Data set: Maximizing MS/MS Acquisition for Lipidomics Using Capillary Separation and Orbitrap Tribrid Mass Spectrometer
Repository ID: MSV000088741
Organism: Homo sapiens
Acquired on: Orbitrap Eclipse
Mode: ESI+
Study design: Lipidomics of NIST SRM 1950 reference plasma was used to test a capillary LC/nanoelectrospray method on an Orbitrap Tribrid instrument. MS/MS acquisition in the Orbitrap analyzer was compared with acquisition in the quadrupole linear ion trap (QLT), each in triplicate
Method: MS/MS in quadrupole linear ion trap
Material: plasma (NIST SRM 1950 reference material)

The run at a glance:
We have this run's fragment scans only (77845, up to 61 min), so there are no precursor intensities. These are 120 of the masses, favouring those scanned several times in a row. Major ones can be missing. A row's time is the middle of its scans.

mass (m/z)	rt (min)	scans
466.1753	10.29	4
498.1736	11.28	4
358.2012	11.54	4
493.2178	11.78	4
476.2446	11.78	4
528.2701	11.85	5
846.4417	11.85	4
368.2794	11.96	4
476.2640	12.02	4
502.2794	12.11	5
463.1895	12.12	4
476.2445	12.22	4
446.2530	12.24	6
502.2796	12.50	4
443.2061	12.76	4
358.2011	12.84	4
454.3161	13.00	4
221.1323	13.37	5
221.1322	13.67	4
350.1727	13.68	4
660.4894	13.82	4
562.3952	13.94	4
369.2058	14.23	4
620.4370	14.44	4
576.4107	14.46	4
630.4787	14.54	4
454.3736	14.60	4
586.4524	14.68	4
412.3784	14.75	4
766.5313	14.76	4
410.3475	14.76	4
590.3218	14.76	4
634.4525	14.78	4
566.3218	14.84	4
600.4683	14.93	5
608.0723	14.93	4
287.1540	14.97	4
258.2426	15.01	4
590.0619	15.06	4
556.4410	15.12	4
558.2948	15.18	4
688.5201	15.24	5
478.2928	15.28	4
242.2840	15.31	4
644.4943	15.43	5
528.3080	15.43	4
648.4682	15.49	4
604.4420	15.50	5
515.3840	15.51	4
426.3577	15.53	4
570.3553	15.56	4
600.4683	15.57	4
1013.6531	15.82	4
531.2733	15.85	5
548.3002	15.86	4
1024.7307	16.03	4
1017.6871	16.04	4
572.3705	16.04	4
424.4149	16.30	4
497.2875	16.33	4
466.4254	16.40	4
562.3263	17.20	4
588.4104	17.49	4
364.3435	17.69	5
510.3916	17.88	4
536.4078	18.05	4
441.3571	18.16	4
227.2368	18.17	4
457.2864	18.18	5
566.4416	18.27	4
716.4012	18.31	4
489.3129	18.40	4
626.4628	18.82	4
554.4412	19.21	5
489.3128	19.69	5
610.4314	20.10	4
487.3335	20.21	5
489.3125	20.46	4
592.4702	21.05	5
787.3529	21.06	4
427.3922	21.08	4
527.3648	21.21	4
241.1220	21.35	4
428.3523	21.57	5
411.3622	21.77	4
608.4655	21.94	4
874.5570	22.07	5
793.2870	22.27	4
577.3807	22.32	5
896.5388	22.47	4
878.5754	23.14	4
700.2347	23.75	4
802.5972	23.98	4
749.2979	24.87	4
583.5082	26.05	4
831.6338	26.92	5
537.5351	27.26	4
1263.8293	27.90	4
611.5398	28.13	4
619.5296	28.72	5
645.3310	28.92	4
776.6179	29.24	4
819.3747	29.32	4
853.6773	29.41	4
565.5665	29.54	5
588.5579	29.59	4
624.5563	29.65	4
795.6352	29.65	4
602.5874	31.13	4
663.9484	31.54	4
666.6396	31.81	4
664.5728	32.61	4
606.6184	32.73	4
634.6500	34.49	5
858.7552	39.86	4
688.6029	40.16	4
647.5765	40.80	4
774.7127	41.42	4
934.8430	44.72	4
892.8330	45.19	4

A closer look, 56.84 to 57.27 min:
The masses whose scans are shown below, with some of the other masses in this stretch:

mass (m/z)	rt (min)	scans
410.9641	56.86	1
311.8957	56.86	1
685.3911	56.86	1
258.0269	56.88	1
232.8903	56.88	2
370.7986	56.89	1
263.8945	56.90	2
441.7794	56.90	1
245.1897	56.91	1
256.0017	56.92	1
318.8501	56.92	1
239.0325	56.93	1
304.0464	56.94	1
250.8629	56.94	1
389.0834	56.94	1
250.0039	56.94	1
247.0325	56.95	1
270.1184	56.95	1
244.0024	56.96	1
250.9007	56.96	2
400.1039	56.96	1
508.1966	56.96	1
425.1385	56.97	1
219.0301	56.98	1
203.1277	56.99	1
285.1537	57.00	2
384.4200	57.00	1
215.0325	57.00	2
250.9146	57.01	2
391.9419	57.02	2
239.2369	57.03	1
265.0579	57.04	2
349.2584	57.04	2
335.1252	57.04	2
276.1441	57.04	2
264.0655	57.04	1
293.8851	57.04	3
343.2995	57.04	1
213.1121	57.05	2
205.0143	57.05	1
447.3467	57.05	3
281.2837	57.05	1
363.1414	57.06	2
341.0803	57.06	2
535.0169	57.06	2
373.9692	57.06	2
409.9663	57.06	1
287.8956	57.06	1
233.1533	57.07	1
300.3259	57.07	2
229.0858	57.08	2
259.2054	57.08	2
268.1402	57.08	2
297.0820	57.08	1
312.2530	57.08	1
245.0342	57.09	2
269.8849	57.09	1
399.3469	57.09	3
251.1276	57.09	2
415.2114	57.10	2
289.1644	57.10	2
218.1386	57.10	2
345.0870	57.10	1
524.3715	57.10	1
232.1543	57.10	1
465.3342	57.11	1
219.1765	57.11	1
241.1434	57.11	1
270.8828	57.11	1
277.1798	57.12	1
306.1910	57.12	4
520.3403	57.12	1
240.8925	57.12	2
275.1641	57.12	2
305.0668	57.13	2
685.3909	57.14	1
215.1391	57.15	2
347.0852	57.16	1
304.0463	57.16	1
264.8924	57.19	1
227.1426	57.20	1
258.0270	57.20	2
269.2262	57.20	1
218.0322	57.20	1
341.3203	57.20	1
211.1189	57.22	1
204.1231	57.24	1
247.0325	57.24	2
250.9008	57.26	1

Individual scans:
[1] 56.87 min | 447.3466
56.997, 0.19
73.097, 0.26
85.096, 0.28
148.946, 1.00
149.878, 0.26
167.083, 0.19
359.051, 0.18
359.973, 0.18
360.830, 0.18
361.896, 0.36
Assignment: Best ion formula, uncertain: C28H47O4+. Some main peaks are unassigned, so the spectrum may be mixed.

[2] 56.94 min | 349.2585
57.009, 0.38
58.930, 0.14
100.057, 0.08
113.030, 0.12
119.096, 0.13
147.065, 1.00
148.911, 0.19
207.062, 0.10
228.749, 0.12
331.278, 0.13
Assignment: Best ion formula, uncertain: C18H37O6+.

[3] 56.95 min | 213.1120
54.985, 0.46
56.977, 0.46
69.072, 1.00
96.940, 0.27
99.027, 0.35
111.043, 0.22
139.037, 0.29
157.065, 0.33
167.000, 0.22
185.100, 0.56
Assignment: Best ion formula, uncertain: C11H17O4+. Some main peaks are unassigned, so the spectrum may be mixed.

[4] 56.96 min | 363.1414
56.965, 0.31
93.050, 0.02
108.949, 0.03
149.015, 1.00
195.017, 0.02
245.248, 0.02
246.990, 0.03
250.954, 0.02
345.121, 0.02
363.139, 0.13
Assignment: Best ion formula, uncertain: C17H24NaO7+. Some main peaks are unassigned, so the spectrum may be mixed.

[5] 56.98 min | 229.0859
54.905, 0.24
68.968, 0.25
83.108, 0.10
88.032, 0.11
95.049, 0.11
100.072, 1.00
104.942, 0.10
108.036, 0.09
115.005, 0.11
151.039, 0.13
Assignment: Mass differences fit C6H6 to 151.039.

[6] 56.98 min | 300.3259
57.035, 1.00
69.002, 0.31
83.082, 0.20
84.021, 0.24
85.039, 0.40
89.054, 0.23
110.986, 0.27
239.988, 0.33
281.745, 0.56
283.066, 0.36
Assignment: Not annotated.

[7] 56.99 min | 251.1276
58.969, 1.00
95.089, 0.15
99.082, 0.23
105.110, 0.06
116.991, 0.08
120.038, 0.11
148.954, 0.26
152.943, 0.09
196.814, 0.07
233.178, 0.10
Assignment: The ion is C14H19O4+. This scan alone may not settle the call. Some main peaks are unassigned, so the spectrum may be mixed.

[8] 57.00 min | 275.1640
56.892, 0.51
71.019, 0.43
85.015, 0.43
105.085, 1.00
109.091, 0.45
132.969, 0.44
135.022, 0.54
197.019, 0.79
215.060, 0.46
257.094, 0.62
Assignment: Not annotated.

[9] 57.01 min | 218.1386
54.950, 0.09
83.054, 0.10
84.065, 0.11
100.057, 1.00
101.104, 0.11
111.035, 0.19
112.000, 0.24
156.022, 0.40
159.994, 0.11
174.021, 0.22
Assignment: Best ion formula, uncertain: C10H20NO4+. Some main peaks are unassigned, so the spectrum may be mixed.

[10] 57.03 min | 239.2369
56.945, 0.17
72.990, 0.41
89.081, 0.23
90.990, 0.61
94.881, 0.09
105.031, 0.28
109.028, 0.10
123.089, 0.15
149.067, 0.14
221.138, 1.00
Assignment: Not annotated.

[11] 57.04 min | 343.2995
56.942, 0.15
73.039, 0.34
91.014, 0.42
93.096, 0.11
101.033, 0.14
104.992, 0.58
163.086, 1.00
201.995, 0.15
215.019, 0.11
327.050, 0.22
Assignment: Not annotated.

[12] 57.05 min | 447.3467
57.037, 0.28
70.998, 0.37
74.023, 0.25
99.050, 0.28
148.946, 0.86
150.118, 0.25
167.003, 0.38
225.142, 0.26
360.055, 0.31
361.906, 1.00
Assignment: Best ion formula, uncertain: C28H47O4+. Some main peaks are unassigned, so the spectrum may be mixed.

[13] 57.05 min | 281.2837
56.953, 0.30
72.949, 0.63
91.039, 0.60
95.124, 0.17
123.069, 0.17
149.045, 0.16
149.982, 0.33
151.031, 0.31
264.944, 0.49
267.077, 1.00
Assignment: Unassigned.

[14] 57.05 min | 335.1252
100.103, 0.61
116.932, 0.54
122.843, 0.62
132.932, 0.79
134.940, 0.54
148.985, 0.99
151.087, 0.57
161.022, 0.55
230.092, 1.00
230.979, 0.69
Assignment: Best ion formula, uncertain: C19H20NaO4+. Some main peaks are unassigned, so the spectrum may be mixed.

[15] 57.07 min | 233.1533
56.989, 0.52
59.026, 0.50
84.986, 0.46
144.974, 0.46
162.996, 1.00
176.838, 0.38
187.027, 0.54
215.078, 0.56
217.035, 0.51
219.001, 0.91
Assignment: Not annotated.

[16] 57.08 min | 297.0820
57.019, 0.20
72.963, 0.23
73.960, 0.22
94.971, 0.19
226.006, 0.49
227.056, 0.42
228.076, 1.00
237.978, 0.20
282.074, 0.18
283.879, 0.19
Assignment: No annotation.

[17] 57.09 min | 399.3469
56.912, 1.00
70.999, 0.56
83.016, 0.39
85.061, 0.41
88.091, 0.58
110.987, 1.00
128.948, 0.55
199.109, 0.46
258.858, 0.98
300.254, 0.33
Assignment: Best ion formula, uncertain: C24H47O4+. This scan alone may not settle the call. Some main peaks are unassigned, so the spectrum may be mixed.

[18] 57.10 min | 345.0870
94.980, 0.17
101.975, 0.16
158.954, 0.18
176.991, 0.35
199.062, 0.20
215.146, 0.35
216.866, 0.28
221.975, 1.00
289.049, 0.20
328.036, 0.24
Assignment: Unassigned.

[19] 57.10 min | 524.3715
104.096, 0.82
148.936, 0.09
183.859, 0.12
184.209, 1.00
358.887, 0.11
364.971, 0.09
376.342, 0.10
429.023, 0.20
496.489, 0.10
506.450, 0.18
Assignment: Best ion formula, uncertain: C26H55NO7P+. Some main peaks are unassigned, so the spectrum may be mixed.

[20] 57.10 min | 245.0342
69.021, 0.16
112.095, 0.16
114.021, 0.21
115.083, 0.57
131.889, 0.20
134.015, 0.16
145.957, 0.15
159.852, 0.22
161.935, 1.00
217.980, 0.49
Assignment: Reads as inorganic or metal-containing ion.

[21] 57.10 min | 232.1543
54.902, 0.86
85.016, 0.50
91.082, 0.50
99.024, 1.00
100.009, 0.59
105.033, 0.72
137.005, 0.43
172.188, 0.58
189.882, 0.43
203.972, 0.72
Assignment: Best ion formula, uncertain: C11H22NO4+.

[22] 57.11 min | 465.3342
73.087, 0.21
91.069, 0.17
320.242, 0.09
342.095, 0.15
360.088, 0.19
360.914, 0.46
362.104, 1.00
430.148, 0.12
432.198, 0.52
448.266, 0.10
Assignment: Best ion formula, uncertain: C26H50KO4+. Another ion of the same compound would help confirm this. Some main peaks are unassigned, so the spectrum may be mixed.

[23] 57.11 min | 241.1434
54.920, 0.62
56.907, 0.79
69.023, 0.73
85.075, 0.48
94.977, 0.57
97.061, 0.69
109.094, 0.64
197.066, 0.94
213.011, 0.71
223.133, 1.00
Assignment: Best ion formula, uncertain: C13H21O4+. Some main peaks are unassigned, so the spectrum may be mixed.

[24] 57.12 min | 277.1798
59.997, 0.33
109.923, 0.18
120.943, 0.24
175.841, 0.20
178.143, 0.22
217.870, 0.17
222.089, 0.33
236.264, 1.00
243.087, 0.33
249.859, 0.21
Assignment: Best ion formula, uncertain: C17H25O3+. Another ion of the same compound would help confirm this. Some main peaks are unassigned, so the spectrum may be mixed.

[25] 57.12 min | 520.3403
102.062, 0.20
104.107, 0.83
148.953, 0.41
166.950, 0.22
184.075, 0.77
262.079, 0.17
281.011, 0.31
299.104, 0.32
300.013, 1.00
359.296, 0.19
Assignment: Ion C26H51NO7P+, likely [M+H]+ of C26H50NO7P; structure open. Some main peaks are unassigned, so the spectrum may be mixed.

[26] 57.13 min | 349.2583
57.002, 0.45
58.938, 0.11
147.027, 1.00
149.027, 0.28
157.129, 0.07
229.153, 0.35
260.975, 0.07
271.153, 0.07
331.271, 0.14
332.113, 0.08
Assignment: Best ion formula, uncertain: C18H37O6+. This scan alone may not settle the call. Some main peaks are unassigned, so the spectrum may be mixed.

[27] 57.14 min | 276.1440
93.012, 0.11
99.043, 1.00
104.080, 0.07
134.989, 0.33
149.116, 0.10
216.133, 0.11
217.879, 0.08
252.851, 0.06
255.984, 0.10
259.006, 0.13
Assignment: Best ion formula, uncertain: C12H22NO6+.
Fragment ions: 99.043 C5H7O2+ (C7H15NO4 lost); 149.116 C7H17O3+ (C5H5NO3 lost)

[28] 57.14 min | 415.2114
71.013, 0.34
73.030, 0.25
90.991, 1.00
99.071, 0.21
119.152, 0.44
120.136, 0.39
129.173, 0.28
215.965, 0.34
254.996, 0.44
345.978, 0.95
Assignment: Best ion formula, uncertain: C24H31O6+. Some main peaks are unassigned, so the spectrum may be mixed.

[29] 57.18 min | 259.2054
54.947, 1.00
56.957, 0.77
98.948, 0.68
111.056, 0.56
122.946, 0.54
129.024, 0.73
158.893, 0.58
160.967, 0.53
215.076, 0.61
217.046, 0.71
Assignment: Unassigned.

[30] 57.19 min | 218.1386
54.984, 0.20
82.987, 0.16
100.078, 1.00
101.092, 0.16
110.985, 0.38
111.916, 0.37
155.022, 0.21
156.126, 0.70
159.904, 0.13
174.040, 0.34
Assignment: Best ion formula, uncertain: C10H20NO4+. Some main peaks are unassigned, so the spectrum may be mixed.

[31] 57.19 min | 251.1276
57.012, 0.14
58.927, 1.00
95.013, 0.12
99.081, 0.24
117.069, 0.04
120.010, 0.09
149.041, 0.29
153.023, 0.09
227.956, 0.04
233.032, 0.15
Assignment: The ion is C14H19O4+. This scan alone may not settle the call. Some main peaks are unassigned, so the spectrum may be mixed.

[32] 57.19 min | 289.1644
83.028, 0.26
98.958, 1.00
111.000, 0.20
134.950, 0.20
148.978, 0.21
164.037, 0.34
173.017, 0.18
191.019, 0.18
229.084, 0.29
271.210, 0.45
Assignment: Unknown.

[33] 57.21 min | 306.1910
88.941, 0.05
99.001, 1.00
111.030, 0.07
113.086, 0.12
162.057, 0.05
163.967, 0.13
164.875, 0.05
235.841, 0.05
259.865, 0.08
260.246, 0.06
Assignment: Best ion formula, uncertain: C14H28NO6+. This scan alone may not settle the call. Some main peaks are unassigned, so the spectrum may be mixed.

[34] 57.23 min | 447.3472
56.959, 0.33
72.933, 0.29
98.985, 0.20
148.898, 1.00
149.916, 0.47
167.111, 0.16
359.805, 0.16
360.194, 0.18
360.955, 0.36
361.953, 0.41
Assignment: Best ion formula, uncertain: C28H47O4+. Some main peaks are unassigned, so the spectrum may be mixed.

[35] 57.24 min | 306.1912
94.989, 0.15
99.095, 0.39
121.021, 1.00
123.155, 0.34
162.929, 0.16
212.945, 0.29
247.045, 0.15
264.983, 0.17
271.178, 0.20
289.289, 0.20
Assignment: Best ion formula, uncertain: C14H28NO6+. This scan alone may not settle the call. Some main peaks are unassigned, so the spectrum may be mixed.

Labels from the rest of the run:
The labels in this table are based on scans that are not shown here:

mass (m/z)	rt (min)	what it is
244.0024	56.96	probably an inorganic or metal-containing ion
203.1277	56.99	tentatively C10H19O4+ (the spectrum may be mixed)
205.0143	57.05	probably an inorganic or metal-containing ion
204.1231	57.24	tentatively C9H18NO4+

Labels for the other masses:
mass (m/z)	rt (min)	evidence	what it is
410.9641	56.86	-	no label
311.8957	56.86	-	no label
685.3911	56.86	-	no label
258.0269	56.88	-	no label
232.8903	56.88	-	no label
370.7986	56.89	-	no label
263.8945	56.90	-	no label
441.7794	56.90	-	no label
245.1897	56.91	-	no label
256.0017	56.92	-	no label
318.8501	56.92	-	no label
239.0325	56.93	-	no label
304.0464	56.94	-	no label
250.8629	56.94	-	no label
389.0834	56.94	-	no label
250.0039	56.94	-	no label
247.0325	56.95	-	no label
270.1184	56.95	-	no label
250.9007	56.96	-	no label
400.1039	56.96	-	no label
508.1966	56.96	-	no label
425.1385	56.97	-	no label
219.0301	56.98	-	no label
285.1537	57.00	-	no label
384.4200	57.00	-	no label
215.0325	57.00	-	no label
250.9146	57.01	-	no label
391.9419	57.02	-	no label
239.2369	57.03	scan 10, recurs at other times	no label (perhaps background, or a peak's tail)
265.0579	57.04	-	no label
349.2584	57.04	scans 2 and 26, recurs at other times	tentatively C18H37O6+ (perhaps background, or a peak's tail)
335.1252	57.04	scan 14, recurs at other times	tentatively C19H20NaO4+ (the spectrum may be mixed) (perhaps background, or a peak's tail)
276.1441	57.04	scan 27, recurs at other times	tentatively C12H22NO6+ (perhaps background, or a peak's tail)
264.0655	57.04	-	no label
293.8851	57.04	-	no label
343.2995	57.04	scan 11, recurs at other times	no label (perhaps background, or a peak's tail)
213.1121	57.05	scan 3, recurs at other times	tentatively C11H17O4+ (the spectrum may be mixed) (perhaps background, or a peak's tail)
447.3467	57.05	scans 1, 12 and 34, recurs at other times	tentatively C28H47O4+ (the spectrum may be mixed) (perhaps background, or a peak's tail)
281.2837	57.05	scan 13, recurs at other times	no label (perhaps background, or a peak's tail)
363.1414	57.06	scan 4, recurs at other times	tentatively C17H24NaO7+ (the spectrum may be mixed) (perhaps background, or a peak's tail)
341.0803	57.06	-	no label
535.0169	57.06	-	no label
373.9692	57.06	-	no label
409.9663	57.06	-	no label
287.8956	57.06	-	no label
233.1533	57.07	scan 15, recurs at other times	no label (perhaps background, or a peak's tail)
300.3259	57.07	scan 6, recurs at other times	no label (perhaps background, or a peak's tail)
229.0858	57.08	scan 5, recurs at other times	no label (perhaps background, or a peak's tail)
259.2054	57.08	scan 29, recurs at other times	no label (perhaps background, or a peak's tail)
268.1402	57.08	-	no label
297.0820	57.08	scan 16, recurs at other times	no label (perhaps background, or a peak's tail)
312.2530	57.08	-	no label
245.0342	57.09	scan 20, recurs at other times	probably an inorganic or metal-containing ion (perhaps background, or a peak's tail)
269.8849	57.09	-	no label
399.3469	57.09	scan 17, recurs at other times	tentatively C24H47O4+ (the spectrum may be mixed) (perhaps background, or a peak's tail)
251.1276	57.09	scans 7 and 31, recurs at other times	probably C14H19O4+ (the spectrum may be mixed) (perhaps background, or a peak's tail)
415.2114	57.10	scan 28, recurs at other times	tentatively C24H31O6+ (the spectrum may be mixed) (perhaps background, or a peak's tail)
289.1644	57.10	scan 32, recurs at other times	no label (perhaps background, or a peak's tail)
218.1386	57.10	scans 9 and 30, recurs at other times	tentatively C10H20NO4+ (the spectrum may be mixed) (perhaps background, or a peak's tail)
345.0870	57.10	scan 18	no label
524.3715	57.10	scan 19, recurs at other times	tentatively C26H55NO7P+ (the spectrum may be mixed) (perhaps background, or a peak's tail)
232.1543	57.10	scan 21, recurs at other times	tentatively C11H22NO4+ (perhaps background, or a peak's tail)
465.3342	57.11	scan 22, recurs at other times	tentatively C26H50KO4+ (the spectrum may be mixed) (perhaps background, or a peak's tail)
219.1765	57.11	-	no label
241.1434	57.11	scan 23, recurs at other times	tentatively C13H21O4+ (the spectrum may be mixed) (perhaps background, or a peak's tail)
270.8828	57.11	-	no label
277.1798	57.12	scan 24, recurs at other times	tentatively C17H25O3+ (the spectrum may be mixed) (perhaps background, or a peak's tail)
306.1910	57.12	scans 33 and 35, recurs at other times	tentatively C14H28NO6+ (the spectrum may be mixed) (perhaps background, or a peak's tail)
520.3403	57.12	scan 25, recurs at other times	probably C26H50NO7P [M+H]+ (the spectrum may be mixed) (perhaps background, or a peak's tail)
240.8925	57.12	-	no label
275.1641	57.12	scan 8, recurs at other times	no label (perhaps background, or a peak's tail)
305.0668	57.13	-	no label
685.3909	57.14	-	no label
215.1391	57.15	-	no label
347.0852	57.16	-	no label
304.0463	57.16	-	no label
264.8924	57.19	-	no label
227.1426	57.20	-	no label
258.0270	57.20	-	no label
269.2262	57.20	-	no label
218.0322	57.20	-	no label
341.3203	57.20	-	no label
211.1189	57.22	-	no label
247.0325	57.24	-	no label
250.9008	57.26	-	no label